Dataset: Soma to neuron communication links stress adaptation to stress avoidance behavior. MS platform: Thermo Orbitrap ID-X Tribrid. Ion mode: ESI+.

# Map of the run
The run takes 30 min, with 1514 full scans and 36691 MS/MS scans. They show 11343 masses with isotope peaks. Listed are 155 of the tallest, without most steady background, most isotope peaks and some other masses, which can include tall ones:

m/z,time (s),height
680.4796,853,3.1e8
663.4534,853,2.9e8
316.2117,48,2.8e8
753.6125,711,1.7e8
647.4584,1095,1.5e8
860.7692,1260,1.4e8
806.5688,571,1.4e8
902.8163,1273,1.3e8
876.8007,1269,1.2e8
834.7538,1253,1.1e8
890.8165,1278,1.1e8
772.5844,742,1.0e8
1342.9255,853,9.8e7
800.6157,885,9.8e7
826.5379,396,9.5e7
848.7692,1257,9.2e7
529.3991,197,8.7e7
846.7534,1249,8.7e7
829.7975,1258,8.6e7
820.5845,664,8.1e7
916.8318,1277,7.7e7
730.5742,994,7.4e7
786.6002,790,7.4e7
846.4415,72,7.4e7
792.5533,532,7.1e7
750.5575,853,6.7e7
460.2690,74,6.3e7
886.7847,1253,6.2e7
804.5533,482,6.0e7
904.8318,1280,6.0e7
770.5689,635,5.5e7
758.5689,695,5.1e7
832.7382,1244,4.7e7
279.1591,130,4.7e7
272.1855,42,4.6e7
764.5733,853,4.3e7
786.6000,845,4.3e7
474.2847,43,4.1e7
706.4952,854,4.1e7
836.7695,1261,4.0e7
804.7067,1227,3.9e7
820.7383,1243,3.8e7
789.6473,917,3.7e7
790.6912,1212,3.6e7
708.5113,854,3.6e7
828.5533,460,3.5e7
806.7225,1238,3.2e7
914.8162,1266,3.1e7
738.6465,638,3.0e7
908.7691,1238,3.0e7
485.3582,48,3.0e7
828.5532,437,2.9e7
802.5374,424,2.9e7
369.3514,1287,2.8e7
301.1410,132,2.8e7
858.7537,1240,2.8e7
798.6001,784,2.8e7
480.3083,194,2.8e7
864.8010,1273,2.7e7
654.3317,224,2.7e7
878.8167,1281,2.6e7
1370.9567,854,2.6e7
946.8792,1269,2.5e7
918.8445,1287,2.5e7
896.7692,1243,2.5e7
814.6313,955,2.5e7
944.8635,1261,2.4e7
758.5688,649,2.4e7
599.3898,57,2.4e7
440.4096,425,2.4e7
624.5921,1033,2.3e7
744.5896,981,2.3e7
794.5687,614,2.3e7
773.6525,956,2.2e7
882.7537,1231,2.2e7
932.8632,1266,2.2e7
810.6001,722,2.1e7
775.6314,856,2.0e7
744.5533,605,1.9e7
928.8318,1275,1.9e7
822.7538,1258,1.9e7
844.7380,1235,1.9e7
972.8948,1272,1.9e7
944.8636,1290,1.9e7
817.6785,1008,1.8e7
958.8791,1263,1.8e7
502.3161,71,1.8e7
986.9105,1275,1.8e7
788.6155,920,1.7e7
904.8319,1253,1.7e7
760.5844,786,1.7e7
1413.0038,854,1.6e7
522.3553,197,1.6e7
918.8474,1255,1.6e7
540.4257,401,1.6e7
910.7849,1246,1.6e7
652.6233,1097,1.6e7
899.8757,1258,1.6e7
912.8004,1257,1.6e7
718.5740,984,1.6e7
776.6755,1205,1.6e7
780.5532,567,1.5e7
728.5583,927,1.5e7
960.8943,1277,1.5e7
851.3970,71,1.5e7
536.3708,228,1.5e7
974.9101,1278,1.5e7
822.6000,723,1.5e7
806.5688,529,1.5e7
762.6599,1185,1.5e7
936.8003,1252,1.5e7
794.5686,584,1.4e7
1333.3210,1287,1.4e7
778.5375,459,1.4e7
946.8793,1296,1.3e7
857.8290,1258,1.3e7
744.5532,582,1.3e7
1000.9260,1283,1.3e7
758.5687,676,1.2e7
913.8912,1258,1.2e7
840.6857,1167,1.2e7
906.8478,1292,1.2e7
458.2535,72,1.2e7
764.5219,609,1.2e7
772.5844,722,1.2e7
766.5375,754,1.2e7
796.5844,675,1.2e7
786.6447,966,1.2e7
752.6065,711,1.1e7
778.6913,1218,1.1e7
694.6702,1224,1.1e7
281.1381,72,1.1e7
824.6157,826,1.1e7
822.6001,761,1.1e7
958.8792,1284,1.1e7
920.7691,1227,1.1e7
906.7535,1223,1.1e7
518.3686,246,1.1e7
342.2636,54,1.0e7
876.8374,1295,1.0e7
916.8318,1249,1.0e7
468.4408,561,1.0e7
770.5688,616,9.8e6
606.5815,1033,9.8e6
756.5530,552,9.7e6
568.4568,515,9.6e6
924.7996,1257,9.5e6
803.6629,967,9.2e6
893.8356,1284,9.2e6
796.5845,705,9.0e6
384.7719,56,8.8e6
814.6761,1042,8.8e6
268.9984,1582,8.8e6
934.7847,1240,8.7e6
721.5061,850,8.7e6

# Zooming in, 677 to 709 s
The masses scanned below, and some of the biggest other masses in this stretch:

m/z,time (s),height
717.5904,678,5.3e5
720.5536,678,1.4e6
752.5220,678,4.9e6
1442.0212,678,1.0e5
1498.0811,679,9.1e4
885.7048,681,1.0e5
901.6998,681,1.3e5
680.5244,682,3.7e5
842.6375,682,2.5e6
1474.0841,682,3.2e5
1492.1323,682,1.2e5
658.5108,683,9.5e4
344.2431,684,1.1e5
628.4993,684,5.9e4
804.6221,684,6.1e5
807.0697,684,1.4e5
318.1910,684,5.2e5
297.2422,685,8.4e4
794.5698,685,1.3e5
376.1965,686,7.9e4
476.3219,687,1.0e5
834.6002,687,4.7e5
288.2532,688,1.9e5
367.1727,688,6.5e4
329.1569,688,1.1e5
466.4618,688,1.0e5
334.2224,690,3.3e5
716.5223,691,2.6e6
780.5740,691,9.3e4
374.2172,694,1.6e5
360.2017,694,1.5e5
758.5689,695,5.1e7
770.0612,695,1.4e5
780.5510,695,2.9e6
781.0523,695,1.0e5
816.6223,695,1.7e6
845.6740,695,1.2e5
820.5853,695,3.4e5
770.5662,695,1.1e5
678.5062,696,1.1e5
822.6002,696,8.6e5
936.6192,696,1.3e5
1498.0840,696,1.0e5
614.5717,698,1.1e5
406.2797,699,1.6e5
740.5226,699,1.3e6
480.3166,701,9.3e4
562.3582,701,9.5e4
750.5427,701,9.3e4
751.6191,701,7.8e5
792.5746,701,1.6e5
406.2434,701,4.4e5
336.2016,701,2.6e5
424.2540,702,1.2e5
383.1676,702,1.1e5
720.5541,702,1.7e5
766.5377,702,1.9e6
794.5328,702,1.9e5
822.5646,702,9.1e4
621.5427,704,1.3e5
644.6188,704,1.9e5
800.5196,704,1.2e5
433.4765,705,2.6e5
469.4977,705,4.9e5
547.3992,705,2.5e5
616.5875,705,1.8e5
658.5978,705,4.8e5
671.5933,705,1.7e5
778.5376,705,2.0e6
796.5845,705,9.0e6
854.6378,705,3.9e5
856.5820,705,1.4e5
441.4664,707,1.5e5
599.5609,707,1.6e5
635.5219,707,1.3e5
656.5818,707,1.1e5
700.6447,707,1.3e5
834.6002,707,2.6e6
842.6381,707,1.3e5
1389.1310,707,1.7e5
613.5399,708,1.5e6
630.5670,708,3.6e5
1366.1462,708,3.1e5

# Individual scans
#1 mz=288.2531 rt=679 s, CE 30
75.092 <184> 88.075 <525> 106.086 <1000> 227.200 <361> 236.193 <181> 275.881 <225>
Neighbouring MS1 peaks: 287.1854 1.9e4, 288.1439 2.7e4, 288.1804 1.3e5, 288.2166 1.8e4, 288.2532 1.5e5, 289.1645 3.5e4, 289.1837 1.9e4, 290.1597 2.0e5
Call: Lauryl diethanolamide, CCCCCCCCCCCC(=O)N(CCO)CCO or a close isomer (C16H33NO3, [M+H]+). Estimated probability 0.96. Likely class: Fatty Acyls.
Peaks:
227.200 C14H27O2+
106.086 C4H12NO2+
88.075 C4H10NO+
Candidates for C16H33NO3 [M+H]+, with the chance of each:
Lauryl diethanolamide, CCCCCCCCCCCC(=O)N(CCO)CCO (15%)
none of these (85%)

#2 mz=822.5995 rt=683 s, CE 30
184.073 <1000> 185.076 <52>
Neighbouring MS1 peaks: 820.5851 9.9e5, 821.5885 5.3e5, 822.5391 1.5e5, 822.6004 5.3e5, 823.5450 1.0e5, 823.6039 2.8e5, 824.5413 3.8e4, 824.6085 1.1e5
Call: Composition C47H85NO8P+; not identified further. Estimated probability 0.99. Likely class: Glycerophospholipids.
Peaks:
184.073 C5H15NO4P+

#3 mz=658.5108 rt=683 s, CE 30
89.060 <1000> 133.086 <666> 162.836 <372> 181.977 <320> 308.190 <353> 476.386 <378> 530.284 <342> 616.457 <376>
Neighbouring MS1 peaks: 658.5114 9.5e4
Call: Tentative composition C33H72NO11+. A better scan would help confirm this.

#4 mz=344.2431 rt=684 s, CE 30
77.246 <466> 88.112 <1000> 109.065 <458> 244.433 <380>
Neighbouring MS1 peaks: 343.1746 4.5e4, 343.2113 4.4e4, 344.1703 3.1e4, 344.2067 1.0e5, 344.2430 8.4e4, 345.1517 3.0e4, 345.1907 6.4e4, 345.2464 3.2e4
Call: Tentative composition C18H34NO5+. This ion alone may not settle the call. Estimated probability 0.84. The spectrum may be mixed.
Peaks:
109.065 C7H9O+
88.112 C5H14N+

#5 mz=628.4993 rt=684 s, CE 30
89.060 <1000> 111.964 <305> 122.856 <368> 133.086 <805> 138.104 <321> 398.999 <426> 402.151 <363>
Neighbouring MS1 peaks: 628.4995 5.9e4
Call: Tentative composition C32H70NO10+. Estimated probability 0.69.
Peaks:
133.086 C6H13O3+
89.060 C4H9O2+
Candidates for C32H66O10 [M+NH4]+, with the chance of each:
CCCCCCCCCCCCCCOCCOCCOCCOCCOCCOCCOCCOCCOCCO (39%)
none of these (61%)

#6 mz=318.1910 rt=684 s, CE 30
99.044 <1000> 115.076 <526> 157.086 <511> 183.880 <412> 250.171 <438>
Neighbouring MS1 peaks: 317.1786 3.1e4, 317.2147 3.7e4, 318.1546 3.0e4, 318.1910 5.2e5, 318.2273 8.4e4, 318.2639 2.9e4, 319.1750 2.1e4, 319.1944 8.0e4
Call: Composition C15H28NO6+; not identified further. Estimated probability 0.91.
Peaks:
157.086 C8H13O3+
115.076 C6H11O2+
99.044 C5H7O2+

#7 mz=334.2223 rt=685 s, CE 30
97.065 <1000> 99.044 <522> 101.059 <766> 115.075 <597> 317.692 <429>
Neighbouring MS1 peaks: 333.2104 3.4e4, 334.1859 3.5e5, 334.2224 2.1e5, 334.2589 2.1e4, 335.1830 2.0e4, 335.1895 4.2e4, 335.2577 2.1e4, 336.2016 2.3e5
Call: Tentative composition C16H32NO6+. Estimated probability 0.57. The spectrum may be mixed.
Peaks:
115.075 C6H11O2+
101.059 C5H9O2+
99.044 C5H7O2+
97.065 C6H9O+

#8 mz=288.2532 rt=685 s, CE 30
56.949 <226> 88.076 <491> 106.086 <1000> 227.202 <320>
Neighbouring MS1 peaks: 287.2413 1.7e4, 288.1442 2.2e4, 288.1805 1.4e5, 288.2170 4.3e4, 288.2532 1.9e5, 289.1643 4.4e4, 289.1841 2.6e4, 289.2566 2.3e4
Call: Lauryl diethanolamide, CCCCCCCCCCCC(=O)N(CCO)CCO or a close isomer (C16H33NO3, [M+H]+). Estimated probability 0.98. Likely class: Fatty Acyls.
Peaks:
106.086 C4H12NO2+
88.076 C4H10NO+
Candidates for C16H33NO3 [M+H]+, with the chance of each:
Lauryl diethanolamide, CCCCCCCCCCCC(=O)N(CCO)CCO (16%)
none of these (84%)

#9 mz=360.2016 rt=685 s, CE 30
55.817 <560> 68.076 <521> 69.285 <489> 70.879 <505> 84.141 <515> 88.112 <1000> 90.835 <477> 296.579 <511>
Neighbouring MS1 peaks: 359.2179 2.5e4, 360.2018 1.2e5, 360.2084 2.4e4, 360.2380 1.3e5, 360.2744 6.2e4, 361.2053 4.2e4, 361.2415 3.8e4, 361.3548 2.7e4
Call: Tentative composition C17H30NO7+. This ion alone may not settle the call. Some main peaks are unassigned, so the spectrum may be mixed. The spectrum may be mixed.

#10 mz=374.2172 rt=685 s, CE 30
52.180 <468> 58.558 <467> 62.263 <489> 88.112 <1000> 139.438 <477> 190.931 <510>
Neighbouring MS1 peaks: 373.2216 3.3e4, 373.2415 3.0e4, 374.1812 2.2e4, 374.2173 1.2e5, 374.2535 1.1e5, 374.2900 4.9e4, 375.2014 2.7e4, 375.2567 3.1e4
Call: Tentative composition C18H32NO7+. A better scan would help confirm this. Some main peaks are unassigned, so the spectrum may be mixed. The spectrum may be mixed.

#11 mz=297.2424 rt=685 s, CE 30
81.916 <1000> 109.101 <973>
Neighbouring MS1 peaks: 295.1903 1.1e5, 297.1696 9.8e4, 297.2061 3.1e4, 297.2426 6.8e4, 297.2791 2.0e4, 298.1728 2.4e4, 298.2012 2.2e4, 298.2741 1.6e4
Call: Tentative composition C18H33O3+. A better scan would help confirm this. Some main peaks are unassigned, so the spectrum may be mixed. The spectrum may be mixed.

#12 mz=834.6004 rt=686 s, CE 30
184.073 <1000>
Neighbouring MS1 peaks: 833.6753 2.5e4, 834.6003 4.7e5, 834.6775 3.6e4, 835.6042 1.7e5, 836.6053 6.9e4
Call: Lipid PC 40:6 (C48H84NO8P, [M+H]+); chains and positions are not fixed. Estimated probability 0.98.
Peaks:
184.073 C5H15NO4P+

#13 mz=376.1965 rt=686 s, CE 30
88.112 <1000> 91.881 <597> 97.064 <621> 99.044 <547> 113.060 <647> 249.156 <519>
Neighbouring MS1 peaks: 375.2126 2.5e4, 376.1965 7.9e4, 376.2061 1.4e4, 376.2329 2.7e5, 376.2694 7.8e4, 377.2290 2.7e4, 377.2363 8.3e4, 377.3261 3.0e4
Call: Tentative composition C17H30NO8+. Estimated probability 0.57. The spectrum may be mixed.
Peaks:
113.060 C6H9O2+
99.044 C5H7O2+
97.064 C6H9O+
88.112 C5H14N+

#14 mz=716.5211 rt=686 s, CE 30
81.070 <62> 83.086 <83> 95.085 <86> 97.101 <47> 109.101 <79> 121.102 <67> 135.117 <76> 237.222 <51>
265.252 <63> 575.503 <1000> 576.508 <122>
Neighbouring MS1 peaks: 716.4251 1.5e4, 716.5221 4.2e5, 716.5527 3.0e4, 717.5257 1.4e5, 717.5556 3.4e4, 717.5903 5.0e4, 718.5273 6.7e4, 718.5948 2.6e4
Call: PE 34:2, C39H74NO8P, [M+H]+; phosphatidylethanolamine by its class-specific fragments.
Peaks:
575.503 C37H67O4+
265.252 C18H33O+
135.117 C10H15+
121.102 C9H13+
109.101 C8H13+
97.101 C7H13+
95.085 C7H11+
83.086 C6H11+
81.070 C6H9+

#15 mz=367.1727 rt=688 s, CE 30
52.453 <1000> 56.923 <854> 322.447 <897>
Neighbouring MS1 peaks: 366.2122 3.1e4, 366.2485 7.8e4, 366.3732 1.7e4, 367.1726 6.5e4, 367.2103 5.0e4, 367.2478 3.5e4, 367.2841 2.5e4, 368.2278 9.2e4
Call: Composition C17H28NaO7+; not identified further. This ion alone may not settle the call. Some main peaks are unassigned, so the spectrum may be mixed. The spectrum may be mixed.

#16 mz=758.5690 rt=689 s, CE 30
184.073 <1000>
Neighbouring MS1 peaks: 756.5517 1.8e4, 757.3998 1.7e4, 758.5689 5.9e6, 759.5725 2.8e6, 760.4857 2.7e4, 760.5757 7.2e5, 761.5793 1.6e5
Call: Lipid PC 34:2 (C42H80NO8P, [M+H]+); chains and positions are not fixed. Estimated probability 0.99.
Peaks:
184.073 C5H15NO4P+

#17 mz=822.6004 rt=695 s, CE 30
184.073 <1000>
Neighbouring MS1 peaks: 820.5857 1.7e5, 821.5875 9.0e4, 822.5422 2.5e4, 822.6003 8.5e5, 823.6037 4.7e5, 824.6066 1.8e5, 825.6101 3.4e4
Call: Tentative composition C47H85NO8P+.
Peaks:
184.073 C5H15NO4P+

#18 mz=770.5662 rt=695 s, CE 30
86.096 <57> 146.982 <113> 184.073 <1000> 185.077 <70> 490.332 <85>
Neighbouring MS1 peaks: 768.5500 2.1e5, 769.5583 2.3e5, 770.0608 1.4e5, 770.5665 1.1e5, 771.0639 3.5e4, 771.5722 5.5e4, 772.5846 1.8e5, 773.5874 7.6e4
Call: Likely formula C43H80NO8P ([M+H]+, ion C43H81NO8P+). Estimated probability 0.94. Likely class: Glycerophospholipids.
Peaks:
184.073 C5H15NO4P+
86.096 C5H12N+

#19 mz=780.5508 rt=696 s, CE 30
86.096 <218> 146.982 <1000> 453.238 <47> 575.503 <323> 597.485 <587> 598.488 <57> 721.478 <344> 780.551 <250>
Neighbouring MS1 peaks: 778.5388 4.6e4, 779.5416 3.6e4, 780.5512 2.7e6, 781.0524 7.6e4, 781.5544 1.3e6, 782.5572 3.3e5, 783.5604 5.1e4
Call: Composition C42H80NNaO8P+; not identified further. Estimated probability 0.99. Likely class: Glycerophospholipids.
Peaks:
780.551 C42H80NNaO8P+ (precursor)
721.478 C39H71NaO8P+
575.503 C37H67O4+
453.238 C22H39NaO6P+
146.982 C2H5NaO4P+
86.096 C5H12N+

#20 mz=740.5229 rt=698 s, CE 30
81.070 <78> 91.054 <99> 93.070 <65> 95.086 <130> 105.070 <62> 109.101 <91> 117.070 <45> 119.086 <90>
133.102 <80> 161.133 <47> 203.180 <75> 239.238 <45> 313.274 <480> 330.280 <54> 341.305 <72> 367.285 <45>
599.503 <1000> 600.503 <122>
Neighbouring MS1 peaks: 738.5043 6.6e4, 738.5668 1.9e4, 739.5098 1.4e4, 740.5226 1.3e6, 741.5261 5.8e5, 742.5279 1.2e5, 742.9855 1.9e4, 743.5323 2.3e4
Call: PE 36:4, C41H74NO8P, [M+H]+; phosphatidylethanolamine by its class-specific fragments. Only the total of carbons and double bonds is known.
Peaks:
599.503 C39H67O4+
341.305 C21H41O3+
313.274 C19H37O3+
203.180 C15H23+
161.133 C12H17+
133.102 C10H13+
119.086 C9H11+
117.070 C9H9+
109.101 C8H13+
105.070 C8H9+
95.086 C7H11+
93.070 C7H9+
91.054 C7H7+
81.070 C6H9+

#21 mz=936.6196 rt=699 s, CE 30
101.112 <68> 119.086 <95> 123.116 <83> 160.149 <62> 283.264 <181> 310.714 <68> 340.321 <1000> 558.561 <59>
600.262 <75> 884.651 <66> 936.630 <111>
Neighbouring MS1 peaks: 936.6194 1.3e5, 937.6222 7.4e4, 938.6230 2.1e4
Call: Small ions: 123.116 C9H15+, 119.086 C9H11+. Formula: undetermined. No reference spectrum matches.

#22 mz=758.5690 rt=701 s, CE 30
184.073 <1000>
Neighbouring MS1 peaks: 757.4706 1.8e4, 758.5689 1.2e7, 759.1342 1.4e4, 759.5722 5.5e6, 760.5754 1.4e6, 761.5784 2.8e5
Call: Lipid PC 34:2 (C42H80NO8P, [M+H]+); chains and positions are not fixed. Estimated probability 0.99.
Peaks:
184.073 C5H15NO4P+

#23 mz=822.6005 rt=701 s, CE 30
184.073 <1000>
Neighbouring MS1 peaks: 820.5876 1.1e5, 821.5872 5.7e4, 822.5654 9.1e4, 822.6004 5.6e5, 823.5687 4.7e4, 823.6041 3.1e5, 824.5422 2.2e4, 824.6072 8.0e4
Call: Composition C47H85NO8P+; not identified further. Estimated probability 0.99. Likely class: Glycerophospholipids.
Peaks:
184.073 C5H15NO4P+

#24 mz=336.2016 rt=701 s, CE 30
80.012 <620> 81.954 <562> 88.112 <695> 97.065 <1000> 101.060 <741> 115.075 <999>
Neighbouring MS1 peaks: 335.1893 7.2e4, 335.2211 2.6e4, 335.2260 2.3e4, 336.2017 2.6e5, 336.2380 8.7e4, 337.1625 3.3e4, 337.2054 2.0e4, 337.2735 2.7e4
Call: Composition C15H30NO7+; not identified further. This ion alone may not settle the call. Estimated probability 0.93.
Peaks:
115.075 C6H11O2+
101.060 C5H9O2+
97.065 C6H9O+
88.112 C5H14N+
80.012 C4H2NO+

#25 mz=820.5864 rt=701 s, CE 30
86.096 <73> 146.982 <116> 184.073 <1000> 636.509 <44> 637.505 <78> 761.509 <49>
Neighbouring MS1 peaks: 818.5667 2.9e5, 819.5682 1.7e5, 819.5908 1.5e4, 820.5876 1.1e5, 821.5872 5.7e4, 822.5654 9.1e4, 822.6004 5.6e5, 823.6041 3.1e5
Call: Likely formula C47H82NO8P ([M+H]+, ion C47H83NO8P+). Estimated probability 0.92. Likely class: Glycerophospholipids.
Peaks:
761.509 C44H74O8P+
636.509 C38H71NO4P+
184.073 C5H15NO4P+
86.096 C5H12N+

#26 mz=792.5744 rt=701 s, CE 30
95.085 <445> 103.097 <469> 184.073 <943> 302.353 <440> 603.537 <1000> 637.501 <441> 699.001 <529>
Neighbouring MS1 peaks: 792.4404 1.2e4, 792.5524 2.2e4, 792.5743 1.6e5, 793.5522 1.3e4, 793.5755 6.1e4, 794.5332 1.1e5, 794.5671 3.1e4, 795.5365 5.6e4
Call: Tentative composition C42H83NO10P+.

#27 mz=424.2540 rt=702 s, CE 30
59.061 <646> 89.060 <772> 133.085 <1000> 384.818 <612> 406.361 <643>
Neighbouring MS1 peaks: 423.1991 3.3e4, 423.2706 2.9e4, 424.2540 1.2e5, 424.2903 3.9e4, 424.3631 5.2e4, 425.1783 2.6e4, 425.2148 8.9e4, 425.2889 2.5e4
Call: Tentative composition C19H38NO9+. This ion alone may not settle the call. Some main peaks are unassigned, so the spectrum may be mixed.

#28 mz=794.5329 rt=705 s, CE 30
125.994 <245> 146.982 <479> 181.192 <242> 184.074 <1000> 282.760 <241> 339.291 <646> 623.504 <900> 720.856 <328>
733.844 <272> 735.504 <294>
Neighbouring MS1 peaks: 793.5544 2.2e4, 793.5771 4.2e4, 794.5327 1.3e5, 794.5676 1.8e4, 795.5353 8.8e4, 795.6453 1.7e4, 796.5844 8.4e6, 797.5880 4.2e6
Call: Tentative composition C44H77NO9P+. A better scan would help confirm this. Estimated probability 0.70.
Peaks:
623.504 C41H67O4+
339.291 C24H37N+•
184.074 C5H15NO4P+
125.994 CH5NO4P+

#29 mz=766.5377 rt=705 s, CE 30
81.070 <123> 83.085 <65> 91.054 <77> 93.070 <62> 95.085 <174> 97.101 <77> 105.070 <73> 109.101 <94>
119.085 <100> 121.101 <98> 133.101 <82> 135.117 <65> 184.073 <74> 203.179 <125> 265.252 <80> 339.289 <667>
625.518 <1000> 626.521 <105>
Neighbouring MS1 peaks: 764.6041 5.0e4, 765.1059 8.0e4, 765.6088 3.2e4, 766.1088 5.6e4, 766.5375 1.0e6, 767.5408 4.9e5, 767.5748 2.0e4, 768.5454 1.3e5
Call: Composition C43H77NO8P+; not identified further. Estimated probability 1.00. Likely class: Glycerophospholipids.
Peaks:
625.518 C41H69O4+
339.289 C21H39O3+
265.252 C18H33O+
203.179 C15H23+
184.073 C5H15NO4P+
135.117 C10H15+
133.101 C10H13+
121.101 C9H13+
119.085 C9H11+
109.101 C8H13+
105.070 C8H9+
97.101 C7H13+
95.085 C7H11+
93.070 C7H9+
91.054 C7H7+
83.085 C6H11+
81.070 C6H9+

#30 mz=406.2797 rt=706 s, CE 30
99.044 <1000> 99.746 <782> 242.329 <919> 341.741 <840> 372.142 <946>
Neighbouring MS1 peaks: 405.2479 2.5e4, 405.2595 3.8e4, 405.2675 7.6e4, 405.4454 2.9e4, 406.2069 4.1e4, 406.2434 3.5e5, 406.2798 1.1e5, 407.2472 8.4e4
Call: Composition C20H40NO7+; not identified further. A better scan would help confirm this. Some main peaks are unassigned, so the spectrum may be mixed. The spectrum may be mixed.

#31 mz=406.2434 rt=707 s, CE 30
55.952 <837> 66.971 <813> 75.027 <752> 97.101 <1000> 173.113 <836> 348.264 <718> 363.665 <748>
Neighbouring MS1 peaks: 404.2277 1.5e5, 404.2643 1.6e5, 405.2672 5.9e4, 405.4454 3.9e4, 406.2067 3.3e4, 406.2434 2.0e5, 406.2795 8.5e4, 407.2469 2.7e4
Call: Tentative composition C19H36NO8+. A better scan would help confirm this. Some main peaks are unassigned, so the spectrum may be mixed.

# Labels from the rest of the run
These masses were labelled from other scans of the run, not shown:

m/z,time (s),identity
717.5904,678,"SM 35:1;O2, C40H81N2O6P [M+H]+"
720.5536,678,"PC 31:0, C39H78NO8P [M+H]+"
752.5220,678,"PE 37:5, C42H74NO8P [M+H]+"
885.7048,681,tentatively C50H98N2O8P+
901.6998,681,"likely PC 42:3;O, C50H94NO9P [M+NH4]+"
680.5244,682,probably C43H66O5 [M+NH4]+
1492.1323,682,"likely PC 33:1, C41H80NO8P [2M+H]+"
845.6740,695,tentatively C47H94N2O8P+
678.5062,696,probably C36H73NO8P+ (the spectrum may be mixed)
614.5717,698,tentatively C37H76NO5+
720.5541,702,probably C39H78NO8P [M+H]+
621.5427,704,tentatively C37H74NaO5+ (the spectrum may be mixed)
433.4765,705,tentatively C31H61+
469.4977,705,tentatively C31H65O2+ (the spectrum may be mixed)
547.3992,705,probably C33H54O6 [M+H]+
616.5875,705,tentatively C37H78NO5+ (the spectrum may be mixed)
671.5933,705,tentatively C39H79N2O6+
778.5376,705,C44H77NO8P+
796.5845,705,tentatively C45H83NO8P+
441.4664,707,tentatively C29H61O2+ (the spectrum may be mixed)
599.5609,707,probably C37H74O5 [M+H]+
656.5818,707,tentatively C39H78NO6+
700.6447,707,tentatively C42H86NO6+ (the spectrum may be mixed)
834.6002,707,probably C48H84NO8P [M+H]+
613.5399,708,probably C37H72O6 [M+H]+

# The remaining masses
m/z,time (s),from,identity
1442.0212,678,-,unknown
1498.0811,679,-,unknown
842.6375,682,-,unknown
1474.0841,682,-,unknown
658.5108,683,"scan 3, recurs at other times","tentatively C33H72NO11+ (perhaps background, or a peak's tail)"
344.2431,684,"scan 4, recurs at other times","tentatively C18H34NO5+ (the spectrum may be mixed) (perhaps background, or a peak's tail)"
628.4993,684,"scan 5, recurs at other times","tentatively C32H70NO10+ (perhaps background, or a peak's tail)"
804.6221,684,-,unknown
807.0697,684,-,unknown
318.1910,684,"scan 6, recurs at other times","C15H28NO6+ (perhaps background, or a peak's tail)"
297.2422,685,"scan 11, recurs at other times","tentatively C18H33O3+ (the spectrum may be mixed) (perhaps background, or a peak's tail)"
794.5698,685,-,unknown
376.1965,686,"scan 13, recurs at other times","tentatively C17H30NO8+ (the spectrum may be mixed) (perhaps background, or a peak's tail)"
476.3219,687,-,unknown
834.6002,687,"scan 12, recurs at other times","PC 40:6, C48H84NO8P [M+H]+ (perhaps background, or a peak's tail)"
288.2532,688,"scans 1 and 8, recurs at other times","Lauryl diethanolamide or an isomer, C16H33NO3 [M+H]+, usually a lab contaminant (perhaps background, or a peak's tail)"
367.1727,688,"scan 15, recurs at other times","probably C17H28NaO7+ (the spectrum may be mixed) (perhaps background, or a peak's tail)"
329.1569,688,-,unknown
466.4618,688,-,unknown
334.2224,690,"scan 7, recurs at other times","tentatively C16H32NO6+ (the spectrum may be mixed) (perhaps background, or a peak's tail)"
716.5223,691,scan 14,"PE 34:2, C39H74NO8P [M+H]+"
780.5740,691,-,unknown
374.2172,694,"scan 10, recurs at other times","tentatively C18H32NO7+ (the spectrum may be mixed) (perhaps background, or a peak's tail)"
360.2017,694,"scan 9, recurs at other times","tentatively C17H30NO7+ (the spectrum may be mixed) (perhaps background, or a peak's tail)"
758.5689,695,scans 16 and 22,"PC 34:2, C42H80NO8P [M+H]+"
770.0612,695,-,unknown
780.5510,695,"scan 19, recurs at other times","C42H80NNaO8P+ (perhaps background, or a peak's tail)"
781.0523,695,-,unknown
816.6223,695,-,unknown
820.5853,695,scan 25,probably C47H82NO8P [M+H]+
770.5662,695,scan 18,probably C43H80NO8P [M+H]+
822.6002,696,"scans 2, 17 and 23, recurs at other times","C47H85NO8P+ (perhaps background, or a peak's tail)"
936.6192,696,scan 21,unknown
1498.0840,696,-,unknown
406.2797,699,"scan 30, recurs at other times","probably C20H40NO7+ (the spectrum may be mixed) (perhaps background, or a peak's tail)"
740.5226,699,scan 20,"PE 36:4, C41H74NO8P [M+H]+"
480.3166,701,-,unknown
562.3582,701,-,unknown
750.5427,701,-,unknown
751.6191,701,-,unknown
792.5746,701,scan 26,tentatively C42H83NO10P+
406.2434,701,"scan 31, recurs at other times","tentatively C19H36NO8+ (the spectrum may be mixed) (perhaps background, or a peak's tail)"
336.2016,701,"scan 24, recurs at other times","probably C15H30NO7+ (perhaps background, or a peak's tail)"
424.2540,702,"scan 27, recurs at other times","tentatively C19H38NO9+ (the spectrum may be mixed) (perhaps background, or a peak's tail)"
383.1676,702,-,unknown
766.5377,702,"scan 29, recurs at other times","C43H77NO8P+ (perhaps background, or a peak's tail)"
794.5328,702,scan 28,tentatively C44H77NO9P+
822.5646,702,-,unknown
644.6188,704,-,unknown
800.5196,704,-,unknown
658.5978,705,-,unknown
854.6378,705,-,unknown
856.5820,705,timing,probably [M+Na]+ of the molecule that gives 834.6002 (C48H84NO8P)
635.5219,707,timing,probably [M+Na]+ of the molecule that gives 613.5399 (C37H72O6)
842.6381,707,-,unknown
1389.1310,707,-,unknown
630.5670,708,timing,probably [M+NH4]+ of the molecule that gives 613.5399 (C37H72O6)
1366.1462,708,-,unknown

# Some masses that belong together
- At 707 s, 2 masses probably come from one molecule, C48H84NO8P: 834.6002 [M+H]+ and 856.5820 [M+Na]+.
- At 708 s, 3 masses probably come from one molecule, C37H72O6: 613.5399 [M+H]+, 635.5219 [M+Na]+ and 630.5670 [M+NH4]+.